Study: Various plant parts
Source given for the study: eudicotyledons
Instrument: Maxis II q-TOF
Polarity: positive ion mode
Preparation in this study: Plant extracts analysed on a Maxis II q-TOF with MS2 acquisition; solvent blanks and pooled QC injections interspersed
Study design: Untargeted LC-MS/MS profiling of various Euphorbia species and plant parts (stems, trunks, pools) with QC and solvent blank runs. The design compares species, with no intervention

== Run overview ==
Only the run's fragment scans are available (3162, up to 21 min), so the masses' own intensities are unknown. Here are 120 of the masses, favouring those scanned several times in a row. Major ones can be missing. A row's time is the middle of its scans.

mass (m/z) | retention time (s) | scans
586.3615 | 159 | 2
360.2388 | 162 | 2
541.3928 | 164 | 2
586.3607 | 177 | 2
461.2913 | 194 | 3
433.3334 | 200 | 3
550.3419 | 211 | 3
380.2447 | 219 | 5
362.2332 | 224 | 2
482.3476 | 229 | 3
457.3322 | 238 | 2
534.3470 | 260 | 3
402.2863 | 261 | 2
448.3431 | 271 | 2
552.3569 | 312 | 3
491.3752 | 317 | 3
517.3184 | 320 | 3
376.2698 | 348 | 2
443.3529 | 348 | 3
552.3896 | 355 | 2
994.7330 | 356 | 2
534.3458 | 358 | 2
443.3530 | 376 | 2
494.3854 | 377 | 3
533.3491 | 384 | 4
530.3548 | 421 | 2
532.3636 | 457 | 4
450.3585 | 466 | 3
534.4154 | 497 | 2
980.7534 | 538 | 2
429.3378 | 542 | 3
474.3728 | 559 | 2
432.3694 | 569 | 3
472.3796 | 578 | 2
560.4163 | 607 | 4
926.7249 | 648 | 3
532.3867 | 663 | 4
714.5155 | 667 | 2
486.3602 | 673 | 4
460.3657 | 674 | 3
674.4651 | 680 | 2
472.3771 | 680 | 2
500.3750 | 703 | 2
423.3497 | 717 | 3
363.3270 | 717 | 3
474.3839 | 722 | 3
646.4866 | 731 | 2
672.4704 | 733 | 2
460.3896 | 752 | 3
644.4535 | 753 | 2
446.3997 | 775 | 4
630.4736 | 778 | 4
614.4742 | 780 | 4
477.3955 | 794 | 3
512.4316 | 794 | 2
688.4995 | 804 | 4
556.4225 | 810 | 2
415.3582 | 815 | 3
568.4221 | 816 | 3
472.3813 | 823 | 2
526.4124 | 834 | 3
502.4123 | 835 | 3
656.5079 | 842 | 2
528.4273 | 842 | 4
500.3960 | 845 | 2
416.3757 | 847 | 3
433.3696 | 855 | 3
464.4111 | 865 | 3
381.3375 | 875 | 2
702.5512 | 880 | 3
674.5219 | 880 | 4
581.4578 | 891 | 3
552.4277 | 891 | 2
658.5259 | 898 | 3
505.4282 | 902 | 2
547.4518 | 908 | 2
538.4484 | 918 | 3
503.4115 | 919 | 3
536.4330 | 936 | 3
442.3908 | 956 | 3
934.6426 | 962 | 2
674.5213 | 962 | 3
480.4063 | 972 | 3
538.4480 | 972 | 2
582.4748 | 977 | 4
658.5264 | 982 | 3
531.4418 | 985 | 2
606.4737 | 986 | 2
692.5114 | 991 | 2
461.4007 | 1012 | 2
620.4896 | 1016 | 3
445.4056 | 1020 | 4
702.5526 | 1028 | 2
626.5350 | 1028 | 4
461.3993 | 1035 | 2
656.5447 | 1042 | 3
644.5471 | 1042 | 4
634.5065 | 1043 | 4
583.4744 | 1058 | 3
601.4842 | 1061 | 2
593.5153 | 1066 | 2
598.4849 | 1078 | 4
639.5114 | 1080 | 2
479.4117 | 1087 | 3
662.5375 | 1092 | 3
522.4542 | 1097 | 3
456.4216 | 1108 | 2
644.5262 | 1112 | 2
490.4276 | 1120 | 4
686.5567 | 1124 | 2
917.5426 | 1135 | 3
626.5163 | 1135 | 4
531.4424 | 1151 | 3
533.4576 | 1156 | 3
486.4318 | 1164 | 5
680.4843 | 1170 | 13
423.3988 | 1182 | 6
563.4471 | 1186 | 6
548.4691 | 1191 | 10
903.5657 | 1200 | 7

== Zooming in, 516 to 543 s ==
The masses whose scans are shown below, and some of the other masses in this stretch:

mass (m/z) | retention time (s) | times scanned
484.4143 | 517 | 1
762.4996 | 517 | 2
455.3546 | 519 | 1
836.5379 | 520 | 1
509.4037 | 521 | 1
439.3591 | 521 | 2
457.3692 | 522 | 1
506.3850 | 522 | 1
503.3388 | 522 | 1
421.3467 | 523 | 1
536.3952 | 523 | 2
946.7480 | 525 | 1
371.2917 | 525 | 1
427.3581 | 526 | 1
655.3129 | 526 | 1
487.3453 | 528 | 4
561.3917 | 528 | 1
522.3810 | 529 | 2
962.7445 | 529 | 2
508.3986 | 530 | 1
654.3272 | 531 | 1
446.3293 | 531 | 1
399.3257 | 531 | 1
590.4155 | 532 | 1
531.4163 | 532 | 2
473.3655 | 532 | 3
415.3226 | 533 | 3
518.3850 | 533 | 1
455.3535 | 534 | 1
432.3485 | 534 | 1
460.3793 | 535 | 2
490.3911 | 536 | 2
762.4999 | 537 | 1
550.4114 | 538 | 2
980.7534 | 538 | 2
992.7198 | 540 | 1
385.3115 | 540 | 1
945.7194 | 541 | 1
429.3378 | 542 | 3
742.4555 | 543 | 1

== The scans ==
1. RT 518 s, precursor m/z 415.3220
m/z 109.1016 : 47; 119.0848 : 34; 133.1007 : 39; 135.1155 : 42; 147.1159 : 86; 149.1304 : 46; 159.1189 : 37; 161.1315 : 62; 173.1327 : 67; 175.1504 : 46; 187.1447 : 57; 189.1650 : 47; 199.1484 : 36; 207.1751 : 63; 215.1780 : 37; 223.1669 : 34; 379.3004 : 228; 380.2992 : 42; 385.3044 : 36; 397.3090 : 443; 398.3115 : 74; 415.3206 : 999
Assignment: Composition C27H43O3+; not identified further. A better scan would help confirm this.
Peak formulas, by exact mass: 109.1016: C8H13+; 173.1327: C13H17+; 189.1650: C14H21+; 199.1484: C15H19+; 207.1751: C14H23O+; 379.3004: C27H39O+; 397.3090: C27H41O2+; 415.3206: precursor

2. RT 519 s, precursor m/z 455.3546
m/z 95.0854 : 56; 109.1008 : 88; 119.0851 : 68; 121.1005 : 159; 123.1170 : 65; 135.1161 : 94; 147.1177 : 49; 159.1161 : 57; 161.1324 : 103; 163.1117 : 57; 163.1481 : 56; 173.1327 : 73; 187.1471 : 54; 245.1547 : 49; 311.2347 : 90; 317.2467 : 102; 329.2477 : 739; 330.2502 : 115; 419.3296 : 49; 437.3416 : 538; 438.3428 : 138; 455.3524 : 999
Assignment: Composition C30H47O3+; not identified further.
Peak formulas, by exact mass: 95.0854: C7H11+; 109.1008: C8H13+; 119.0851: C9H11+; 163.1117: C11H15O+; 173.1327: C13H17+; 245.1547: C16H21O2+; 317.2467: C21H33O2+; 329.2477: C22H33O2+; 437.3416: C30H45O2+; 455.3524: precursor

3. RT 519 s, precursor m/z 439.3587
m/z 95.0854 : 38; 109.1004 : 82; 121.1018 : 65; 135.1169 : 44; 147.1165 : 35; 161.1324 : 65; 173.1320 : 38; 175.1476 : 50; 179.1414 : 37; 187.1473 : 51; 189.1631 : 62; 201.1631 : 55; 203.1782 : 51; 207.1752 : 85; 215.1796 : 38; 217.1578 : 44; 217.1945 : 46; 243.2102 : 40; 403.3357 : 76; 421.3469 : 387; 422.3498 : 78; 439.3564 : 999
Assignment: Composition C30H47O2+; not identified further. Likely class: Prenol lipids.
Peak formulas, by exact mass: 95.0854: C7H11+; 173.1320: C13H17+; 207.1752: C14H23O+; 215.1796: C16H23+; 217.1945: C16H25+; 243.2102: C18H27+; 403.3357: C30H43+; 421.3469: C30H45O+; 439.3564: precursor

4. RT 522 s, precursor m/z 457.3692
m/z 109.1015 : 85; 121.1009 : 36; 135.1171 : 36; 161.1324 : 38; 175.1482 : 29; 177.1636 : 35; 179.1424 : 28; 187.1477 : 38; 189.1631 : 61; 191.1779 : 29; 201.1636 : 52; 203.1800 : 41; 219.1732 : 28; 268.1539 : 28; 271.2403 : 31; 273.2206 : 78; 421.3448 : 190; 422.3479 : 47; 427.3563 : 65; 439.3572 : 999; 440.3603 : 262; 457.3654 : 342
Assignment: Composition C30H49O3+; not identified further.
Peak formulas, by exact mass: 109.1015: C8H13+; 201.1636: C15H21+; 203.1800: C15H23+; 273.2206: C19H29O+; 427.3563: C29H47O2+; 439.3572: C30H47O2+; 457.3654: precursor

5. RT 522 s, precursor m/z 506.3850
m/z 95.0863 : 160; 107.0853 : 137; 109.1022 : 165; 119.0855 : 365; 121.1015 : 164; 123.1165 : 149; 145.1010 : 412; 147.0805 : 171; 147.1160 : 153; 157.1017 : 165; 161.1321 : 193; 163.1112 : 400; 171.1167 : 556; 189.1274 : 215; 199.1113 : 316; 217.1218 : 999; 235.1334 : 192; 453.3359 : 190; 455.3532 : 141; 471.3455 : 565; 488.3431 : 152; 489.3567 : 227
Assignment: C30H52NO5+; most likely C30H48O5 as [M+NH4]+. No structure assigned.
Peak formulas, by exact mass: 95.0863: C7H11+; 107.0853: C8H11+; 109.1022: C8H13+; 119.0855: C9H11+; 145.1010: C11H13+; 147.0805: C10H11O+; 157.1017: C12H13+; 171.1167: C13H15+; 189.1274: C13H17O+; 199.1113: C14H15O+; 217.1218: C14H17O2+; 235.1334: C14H19O3+; 453.3359: C30H45O3+; 489.3567: C30H49O5+

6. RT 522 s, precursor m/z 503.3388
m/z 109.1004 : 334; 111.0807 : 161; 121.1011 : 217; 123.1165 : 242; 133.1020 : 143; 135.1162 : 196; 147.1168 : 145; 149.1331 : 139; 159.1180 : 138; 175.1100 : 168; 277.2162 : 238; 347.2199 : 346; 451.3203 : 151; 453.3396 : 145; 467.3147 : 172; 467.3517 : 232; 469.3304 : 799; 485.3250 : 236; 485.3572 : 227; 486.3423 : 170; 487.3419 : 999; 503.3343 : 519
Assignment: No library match. No confident formula.

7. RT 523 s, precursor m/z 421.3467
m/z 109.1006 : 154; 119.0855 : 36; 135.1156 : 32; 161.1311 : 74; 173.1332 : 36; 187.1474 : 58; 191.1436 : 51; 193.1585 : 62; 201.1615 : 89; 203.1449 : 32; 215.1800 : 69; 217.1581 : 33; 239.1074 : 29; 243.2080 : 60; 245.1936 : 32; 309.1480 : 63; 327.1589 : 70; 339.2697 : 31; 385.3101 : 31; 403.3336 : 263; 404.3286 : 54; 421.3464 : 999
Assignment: Best ion formula, uncertain: C30H45O+.

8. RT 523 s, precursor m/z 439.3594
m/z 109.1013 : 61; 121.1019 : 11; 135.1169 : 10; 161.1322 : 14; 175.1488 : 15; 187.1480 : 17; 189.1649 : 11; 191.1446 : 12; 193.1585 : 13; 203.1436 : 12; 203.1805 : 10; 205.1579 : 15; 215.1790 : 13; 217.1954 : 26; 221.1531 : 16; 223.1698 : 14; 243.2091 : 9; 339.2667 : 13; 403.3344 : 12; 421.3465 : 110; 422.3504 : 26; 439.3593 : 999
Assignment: Composition C30H47O2+; not identified further. Likely class: Prenol lipids.
Peak formulas, by exact mass: 109.1013: C8H13+; 187.1480: C14H19+; 189.1649: C14H21+; 191.1446: C13H19O+; 193.1585: C13H21O+; 203.1436: C14H19O+; 203.1805: C15H23+; 215.1790: C16H23+; 217.1954: C16H25+; 221.1531: C14H21O2+; 223.1698: C14H23O2+; 421.3465: C30H45O+; 439.3593: precursor

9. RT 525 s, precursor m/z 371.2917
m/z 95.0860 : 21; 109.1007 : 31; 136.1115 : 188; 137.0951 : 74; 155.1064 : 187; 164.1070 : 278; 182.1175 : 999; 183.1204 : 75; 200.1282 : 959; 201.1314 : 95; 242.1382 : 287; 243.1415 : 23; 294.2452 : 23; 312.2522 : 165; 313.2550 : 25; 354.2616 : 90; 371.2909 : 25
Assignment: Composition C20H39N2O4+; not identified further. Likely class: Fatty Acyls.
Peak formulas, by exact mass: 155.1064: C9H15O2+; 164.1070: C10H14NO+; 182.1175: C10H16NO2+; 200.1282: C10H18NO3+; 242.1382: C12H20NO4+; 371.2909: precursor

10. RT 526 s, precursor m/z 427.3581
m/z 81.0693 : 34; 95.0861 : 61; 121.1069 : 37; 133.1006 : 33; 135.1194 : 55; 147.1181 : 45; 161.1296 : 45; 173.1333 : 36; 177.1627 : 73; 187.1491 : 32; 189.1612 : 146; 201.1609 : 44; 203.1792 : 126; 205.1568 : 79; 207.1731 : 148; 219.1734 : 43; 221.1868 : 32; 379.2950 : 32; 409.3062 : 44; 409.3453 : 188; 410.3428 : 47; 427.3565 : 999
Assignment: Best ion formula, uncertain: C29H47O2+. A better scan would help confirm this.

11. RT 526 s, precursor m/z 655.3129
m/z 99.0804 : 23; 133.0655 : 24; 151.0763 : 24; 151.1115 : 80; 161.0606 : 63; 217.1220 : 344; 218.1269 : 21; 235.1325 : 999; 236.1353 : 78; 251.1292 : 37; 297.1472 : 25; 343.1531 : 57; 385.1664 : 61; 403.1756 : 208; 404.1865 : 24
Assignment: Best ion formula, uncertain: C36H47O11+. Another ion of the same compound would help confirm this.
Peak formulas, by exact mass: 151.1115: C10H15O+; 161.0606: C10H9O2+; 217.1220: C14H17O2+; 235.1325: C14H19O3+; 343.1531: C20H23O5+; 385.1664: C22H25O6+; 403.1756: C22H27O7+

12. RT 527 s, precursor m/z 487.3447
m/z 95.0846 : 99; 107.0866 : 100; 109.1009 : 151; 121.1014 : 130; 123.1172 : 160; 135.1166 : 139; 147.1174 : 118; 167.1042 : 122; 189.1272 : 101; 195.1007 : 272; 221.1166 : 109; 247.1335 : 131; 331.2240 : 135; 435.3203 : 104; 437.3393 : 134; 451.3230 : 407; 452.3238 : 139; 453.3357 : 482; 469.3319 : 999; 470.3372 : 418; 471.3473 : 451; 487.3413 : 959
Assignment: Composition C30H47O5+; not identified further.
Peak formulas, by exact mass: 107.0866: C8H11+; 109.1009: C8H13+; 189.1272: C13H17O+; 221.1166: C13H17O3+; 247.1335: C15H19O3+; 451.3230: C30H43O3+; 469.3319: C30H45O4+; 487.3413: precursor

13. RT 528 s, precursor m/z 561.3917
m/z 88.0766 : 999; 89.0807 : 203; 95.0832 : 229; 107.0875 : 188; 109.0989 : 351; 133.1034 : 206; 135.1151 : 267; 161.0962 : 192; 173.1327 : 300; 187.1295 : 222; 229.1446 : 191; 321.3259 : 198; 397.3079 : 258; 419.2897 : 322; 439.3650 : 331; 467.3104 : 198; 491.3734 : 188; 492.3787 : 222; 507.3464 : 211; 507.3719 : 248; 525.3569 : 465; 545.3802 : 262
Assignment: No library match. No confident formula. Fragments with one fitting formula: 173.1327 C13H17+, 88.0766 C4H10NO+.

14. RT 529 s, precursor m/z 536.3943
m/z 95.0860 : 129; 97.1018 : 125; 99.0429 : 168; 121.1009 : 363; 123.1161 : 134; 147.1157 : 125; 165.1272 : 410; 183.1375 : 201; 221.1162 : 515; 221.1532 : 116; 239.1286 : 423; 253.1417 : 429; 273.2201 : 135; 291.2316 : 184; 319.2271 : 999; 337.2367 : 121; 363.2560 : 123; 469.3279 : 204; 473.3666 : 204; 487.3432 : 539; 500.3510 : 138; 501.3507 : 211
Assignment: Best ion formula, uncertain: C31H54NO6+. A better scan would help confirm this.
Peak formulas, by exact mass: 95.0860: C7H11+; 97.1018: C7H13+; 165.1272: C11H17O+; 183.1375: C11H19O2+; 221.1532: C14H21O2+; 239.1286: C13H19O4+; 291.2316: C19H31O2+; 319.2271: C20H31O3+; 337.2367: C20H33O4+; 363.2560: C22H35O4+; 473.3666: C30H49O4+; 487.3432: C30H47O5+; 500.3510: C31H48O5+•
Structure candidates for C31H50O6 [M+NH4]+, most likely first: CC(=O)OC1CC2(C)C(CC(O)C3C4(C)CCC(O)C(C)C4CCC32C)C1C(CCC=C(C)C)C(=O)O (0.12); COC(=O)C12CCC(C)C(C)(O)C1C1=CCC3C4(C)CC(O)C(O)C(C)(CO)C4CCC3(C)C1(C)CC2 (0.03); not listed (0.85)

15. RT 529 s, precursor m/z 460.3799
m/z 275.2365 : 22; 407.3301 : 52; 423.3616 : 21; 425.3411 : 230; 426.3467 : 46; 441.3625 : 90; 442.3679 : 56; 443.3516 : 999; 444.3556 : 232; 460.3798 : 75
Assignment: Composition C29H50NO3+; not identified further.
Peak formulas, by exact mass: 407.3301: C29H43O+; 425.3411: C29H45O2+; 442.3679: C29H48NO2+; 443.3516: C29H47O3+; 460.3798: precursor

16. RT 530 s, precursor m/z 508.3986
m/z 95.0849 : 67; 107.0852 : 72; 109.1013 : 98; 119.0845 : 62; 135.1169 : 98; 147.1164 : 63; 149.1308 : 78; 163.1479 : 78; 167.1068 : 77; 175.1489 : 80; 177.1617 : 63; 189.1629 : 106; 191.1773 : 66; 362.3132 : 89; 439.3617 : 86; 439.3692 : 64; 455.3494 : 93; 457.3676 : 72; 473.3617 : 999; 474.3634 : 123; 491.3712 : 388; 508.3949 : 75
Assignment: C30H54NO5+; most likely C30H50O5 as [M+NH4]+. No structure assigned.
Peak formulas, by exact mass: 95.0849: C7H11+; 107.0852: C8H11+; 109.1013: C8H13+; 167.1068: C10H15O2+; 473.3617: C30H49O4+

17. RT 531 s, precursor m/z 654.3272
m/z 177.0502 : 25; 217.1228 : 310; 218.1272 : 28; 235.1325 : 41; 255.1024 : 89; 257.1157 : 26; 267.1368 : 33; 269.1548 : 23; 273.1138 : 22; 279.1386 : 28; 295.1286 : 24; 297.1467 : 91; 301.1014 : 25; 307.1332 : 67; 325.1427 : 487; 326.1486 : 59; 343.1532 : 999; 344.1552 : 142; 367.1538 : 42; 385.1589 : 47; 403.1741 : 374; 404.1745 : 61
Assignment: Best ion formula, uncertain: C36H48NO10+. A better scan would help confirm this.
Peak formulas, by exact mass: 217.1228: C14H17O2+; 235.1325: C14H19O3+; 255.1024: C16H15O3+; 307.1332: C20H19O3+; 325.1427: C20H21O4+; 343.1532: C20H23O5+; 367.1538: C22H23O5+; 403.1741: C22H27O7+; 404.1745: C21H26NO7+

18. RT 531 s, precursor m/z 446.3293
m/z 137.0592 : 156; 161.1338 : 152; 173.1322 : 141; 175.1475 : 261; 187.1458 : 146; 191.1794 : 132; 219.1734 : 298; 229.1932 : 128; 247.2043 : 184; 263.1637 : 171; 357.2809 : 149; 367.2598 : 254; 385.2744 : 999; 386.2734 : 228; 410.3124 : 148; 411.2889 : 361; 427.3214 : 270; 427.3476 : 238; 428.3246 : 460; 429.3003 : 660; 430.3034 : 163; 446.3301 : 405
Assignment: Best ion formula, uncertain: C27H44NO4+.

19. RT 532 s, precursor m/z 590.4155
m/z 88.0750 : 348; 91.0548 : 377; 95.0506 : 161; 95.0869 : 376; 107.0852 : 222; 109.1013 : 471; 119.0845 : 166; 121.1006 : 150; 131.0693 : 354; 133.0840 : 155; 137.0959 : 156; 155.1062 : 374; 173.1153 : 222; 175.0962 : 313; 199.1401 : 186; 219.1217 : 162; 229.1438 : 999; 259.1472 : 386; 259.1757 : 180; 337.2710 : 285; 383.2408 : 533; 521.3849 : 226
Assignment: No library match. No confident formula. Fragments with one fitting formula: 109.1013 C8H13+, 107.0852 C8H11+, 95.0869 C7H11+, 95.0506 C6H7O+, 91.0548 C7H7+, 88.0750 C4H10NO+. Possible markers: 91.0548 (benzyl or tropylium).

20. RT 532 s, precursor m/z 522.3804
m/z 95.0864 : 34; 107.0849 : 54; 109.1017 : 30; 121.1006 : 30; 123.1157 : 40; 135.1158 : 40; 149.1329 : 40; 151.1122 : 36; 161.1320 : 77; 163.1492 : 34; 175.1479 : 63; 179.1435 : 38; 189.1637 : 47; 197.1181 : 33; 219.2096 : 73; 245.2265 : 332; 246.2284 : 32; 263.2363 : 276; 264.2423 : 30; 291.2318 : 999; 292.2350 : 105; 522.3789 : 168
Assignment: Best ion formula, uncertain: C30H52NO6+. A better scan would help confirm this.
Peak formulas, by exact mass: 107.0849: C8H11+; 189.1637: C14H21+; 245.2265: C18H29+; 263.2363: C18H31O+; 291.2318: C19H31O2+; 522.3789: precursor

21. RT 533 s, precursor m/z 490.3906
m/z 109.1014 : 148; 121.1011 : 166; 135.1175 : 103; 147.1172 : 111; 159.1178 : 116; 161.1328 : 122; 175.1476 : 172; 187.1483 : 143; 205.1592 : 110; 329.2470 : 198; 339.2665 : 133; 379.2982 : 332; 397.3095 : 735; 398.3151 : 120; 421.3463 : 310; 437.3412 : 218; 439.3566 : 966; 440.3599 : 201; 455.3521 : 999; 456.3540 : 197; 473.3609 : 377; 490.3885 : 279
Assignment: Best ion formula, uncertain: C30H52NO4+.
Peak formulas, by exact mass: 109.1014: C8H13+; 187.1483: C14H19+; 205.1592: C14H21O+; 329.2470: C22H33O2+; 397.3095: C27H41O2+; 437.3412: C30H45O2+; 455.3521: C30H47O3+; 490.3885: precursor

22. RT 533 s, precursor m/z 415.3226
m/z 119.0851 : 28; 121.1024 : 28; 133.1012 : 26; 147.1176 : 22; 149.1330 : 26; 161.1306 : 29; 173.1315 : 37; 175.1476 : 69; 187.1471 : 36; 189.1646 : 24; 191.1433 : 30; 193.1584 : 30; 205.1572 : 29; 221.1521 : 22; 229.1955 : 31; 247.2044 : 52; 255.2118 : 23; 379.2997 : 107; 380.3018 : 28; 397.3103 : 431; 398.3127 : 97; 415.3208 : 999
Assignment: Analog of 9-acetyl-17-hydroxy-10,14-dimethyl-20-oxahexacyclo[11.9.0.0<2,10>.0<4,9>.0<14, 19>.0<19,21>]docosane (CC(=O)C12CCCCC1CC1C3CC4OC45CC(O)CCC5(C)C3CCC12C); mass difference +28.0313, +C2H4. Ion C27H43O3+, neutral C27H42O3. The link is tentative.
Peak formulas, by exact mass: 119.0851: C9H11+; 189.1646: C14H21+; 191.1433: C13H19O+; 193.1584: C13H21O+; 229.1955: C17H25+; 255.2118: C19H27+; 379.2997: C27H39O+; 397.3103: C27H41O2+; 415.3208: precursor

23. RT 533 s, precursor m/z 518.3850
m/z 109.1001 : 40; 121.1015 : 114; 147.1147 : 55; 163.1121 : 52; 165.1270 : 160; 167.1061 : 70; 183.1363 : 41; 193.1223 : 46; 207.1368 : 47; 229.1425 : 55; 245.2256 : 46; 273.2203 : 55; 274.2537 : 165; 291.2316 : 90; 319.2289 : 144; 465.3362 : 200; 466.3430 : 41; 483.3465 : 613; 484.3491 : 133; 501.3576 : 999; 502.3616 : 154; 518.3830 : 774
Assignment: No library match. Tentative formulas, best first: C29H53NNaO5+ 0.10. Neutral losses: NH3 to 501.3576, H2O + NH3 to 483.3465.

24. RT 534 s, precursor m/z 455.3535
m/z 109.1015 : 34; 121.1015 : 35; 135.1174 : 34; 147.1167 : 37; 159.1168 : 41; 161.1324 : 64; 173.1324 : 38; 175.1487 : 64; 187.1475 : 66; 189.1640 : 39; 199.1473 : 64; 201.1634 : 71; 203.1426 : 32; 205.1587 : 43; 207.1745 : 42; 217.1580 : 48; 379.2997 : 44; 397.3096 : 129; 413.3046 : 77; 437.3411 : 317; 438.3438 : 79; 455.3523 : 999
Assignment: Composition C30H47O3+; not identified further.
Peak formulas, by exact mass: 109.1015: C8H13+; 173.1324: C13H17+; 189.1640: C14H21+; 201.1634: C15H21+; 203.1426: C14H19O+; 205.1587: C14H21O+; 207.1745: C14H23O+; 379.2997: C27H39O+; 397.3096: C27H41O2+; 413.3046: C27H41O3+; 437.3411: C30H45O2+; 455.3523: precursor

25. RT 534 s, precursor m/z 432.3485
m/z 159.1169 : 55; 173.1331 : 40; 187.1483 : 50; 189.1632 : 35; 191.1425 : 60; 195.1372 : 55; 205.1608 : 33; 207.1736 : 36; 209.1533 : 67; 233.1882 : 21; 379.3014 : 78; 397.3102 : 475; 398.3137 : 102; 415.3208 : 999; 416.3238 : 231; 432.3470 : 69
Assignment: C27H46NO3+; most likely C27H42O3 as [M+NH4]+. No structure assigned. Likely class: Steroids and steroid derivatives.
Peak formulas, by exact mass: 187.1483: C14H19+; 209.1533: C13H21O2+; 379.3014: C27H39O+; 397.3102: C27H41O2+; 415.3208: C27H43O3+; 432.3470: precursor

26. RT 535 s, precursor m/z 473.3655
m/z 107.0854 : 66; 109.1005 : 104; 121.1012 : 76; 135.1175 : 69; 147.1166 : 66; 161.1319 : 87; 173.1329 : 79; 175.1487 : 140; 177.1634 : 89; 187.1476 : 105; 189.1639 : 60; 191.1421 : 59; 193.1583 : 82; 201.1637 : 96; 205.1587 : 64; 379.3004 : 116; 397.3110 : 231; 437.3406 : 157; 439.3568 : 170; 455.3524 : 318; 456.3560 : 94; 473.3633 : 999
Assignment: Composition C30H49O4+; not identified further.
Peak formulas, by exact mass: 107.0854: C8H11+; 109.1005: C8H13+; 173.1329: C13H17+; 177.1634: C13H21+; 187.1476: C14H19+; 189.1639: C14H21+; 193.1583: C13H21O+; 201.1637: C15H21+; 205.1587: C14H21O+; 379.3004: C27H39O+; 397.3110: C27H41O2+; 437.3406: C30H45O2+; 455.3524: C30H47O3+; 473.3633: precursor

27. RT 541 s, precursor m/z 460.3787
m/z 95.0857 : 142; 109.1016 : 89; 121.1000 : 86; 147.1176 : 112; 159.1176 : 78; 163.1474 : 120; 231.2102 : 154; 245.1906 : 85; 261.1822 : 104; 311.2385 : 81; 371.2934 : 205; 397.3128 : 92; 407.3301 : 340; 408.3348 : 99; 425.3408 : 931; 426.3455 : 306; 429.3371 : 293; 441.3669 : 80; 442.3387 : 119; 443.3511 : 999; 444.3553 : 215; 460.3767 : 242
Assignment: Composition C29H50NO3+; not identified further.
Peak formulas, by exact mass: 95.0857: C7H11+; 109.1016: C8H13+; 231.2102: C17H27+; 245.1906: C17H25O+; 371.2934: C25H39O2+; 397.3128: C27H41O2+; 407.3301: C29H43O+; 425.3408: C29H45O2+; 429.3371: C28H45O3+; 443.3511: C29H47O3+; 460.3767: precursor

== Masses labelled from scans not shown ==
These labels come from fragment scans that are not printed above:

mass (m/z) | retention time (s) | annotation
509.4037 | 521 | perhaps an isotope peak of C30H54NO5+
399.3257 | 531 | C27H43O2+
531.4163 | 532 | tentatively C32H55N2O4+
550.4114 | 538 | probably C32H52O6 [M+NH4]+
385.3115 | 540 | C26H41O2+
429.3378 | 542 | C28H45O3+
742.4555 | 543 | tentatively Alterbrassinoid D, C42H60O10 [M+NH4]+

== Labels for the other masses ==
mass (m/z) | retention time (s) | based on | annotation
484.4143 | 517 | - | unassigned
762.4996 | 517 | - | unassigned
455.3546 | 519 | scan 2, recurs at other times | C30H47O3+ (perhaps background, or a peak's tail)
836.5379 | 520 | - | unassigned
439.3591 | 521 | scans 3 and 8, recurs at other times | C30H47O2+ (perhaps background, or a peak's tail)
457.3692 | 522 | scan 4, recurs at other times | C30H49O3+ (perhaps background, or a peak's tail)
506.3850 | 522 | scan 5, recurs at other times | probably C30H48O5 [M+NH4]+ (perhaps background, or a peak's tail)
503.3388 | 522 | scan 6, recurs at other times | unassigned (perhaps background, or a peak's tail)
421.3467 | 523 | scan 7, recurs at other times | tentatively C30H45O+ (perhaps background, or a peak's tail)
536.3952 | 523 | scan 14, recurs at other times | tentatively C31H54NO6+ (perhaps background, or a peak's tail)
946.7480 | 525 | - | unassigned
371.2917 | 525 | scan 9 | C20H39N2O4+
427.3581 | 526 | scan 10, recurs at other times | tentatively C29H47O2+ (perhaps background, or a peak's tail)
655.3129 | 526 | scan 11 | tentatively C36H47O11+
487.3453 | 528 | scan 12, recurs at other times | C30H47O5+ (perhaps background, or a peak's tail)
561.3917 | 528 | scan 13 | unassigned
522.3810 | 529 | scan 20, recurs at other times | tentatively C30H52NO6+ (perhaps background, or a peak's tail)
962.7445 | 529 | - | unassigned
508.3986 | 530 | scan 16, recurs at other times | probably C30H50O5 [M+NH4]+ (perhaps background, or a peak's tail)
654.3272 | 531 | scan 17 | tentatively C36H48NO10+
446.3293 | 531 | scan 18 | tentatively C27H44NO4+
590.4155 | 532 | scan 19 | unassigned
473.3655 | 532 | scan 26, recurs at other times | C30H49O4+ (perhaps background, or a peak's tail)
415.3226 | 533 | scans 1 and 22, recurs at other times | probably C27H43O3+ (perhaps background, or a peak's tail)
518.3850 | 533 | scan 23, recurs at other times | unassigned (perhaps background, or a peak's tail)
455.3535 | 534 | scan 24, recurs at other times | C30H47O3+ (perhaps background, or a peak's tail)
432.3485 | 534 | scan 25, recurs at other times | probably C27H42O3 [M+NH4]+ (perhaps background, or a peak's tail)
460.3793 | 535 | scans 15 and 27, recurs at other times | C29H50NO3+ (perhaps background, or a peak's tail)
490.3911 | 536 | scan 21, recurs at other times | tentatively C30H52NO4+ (perhaps background, or a peak's tail)
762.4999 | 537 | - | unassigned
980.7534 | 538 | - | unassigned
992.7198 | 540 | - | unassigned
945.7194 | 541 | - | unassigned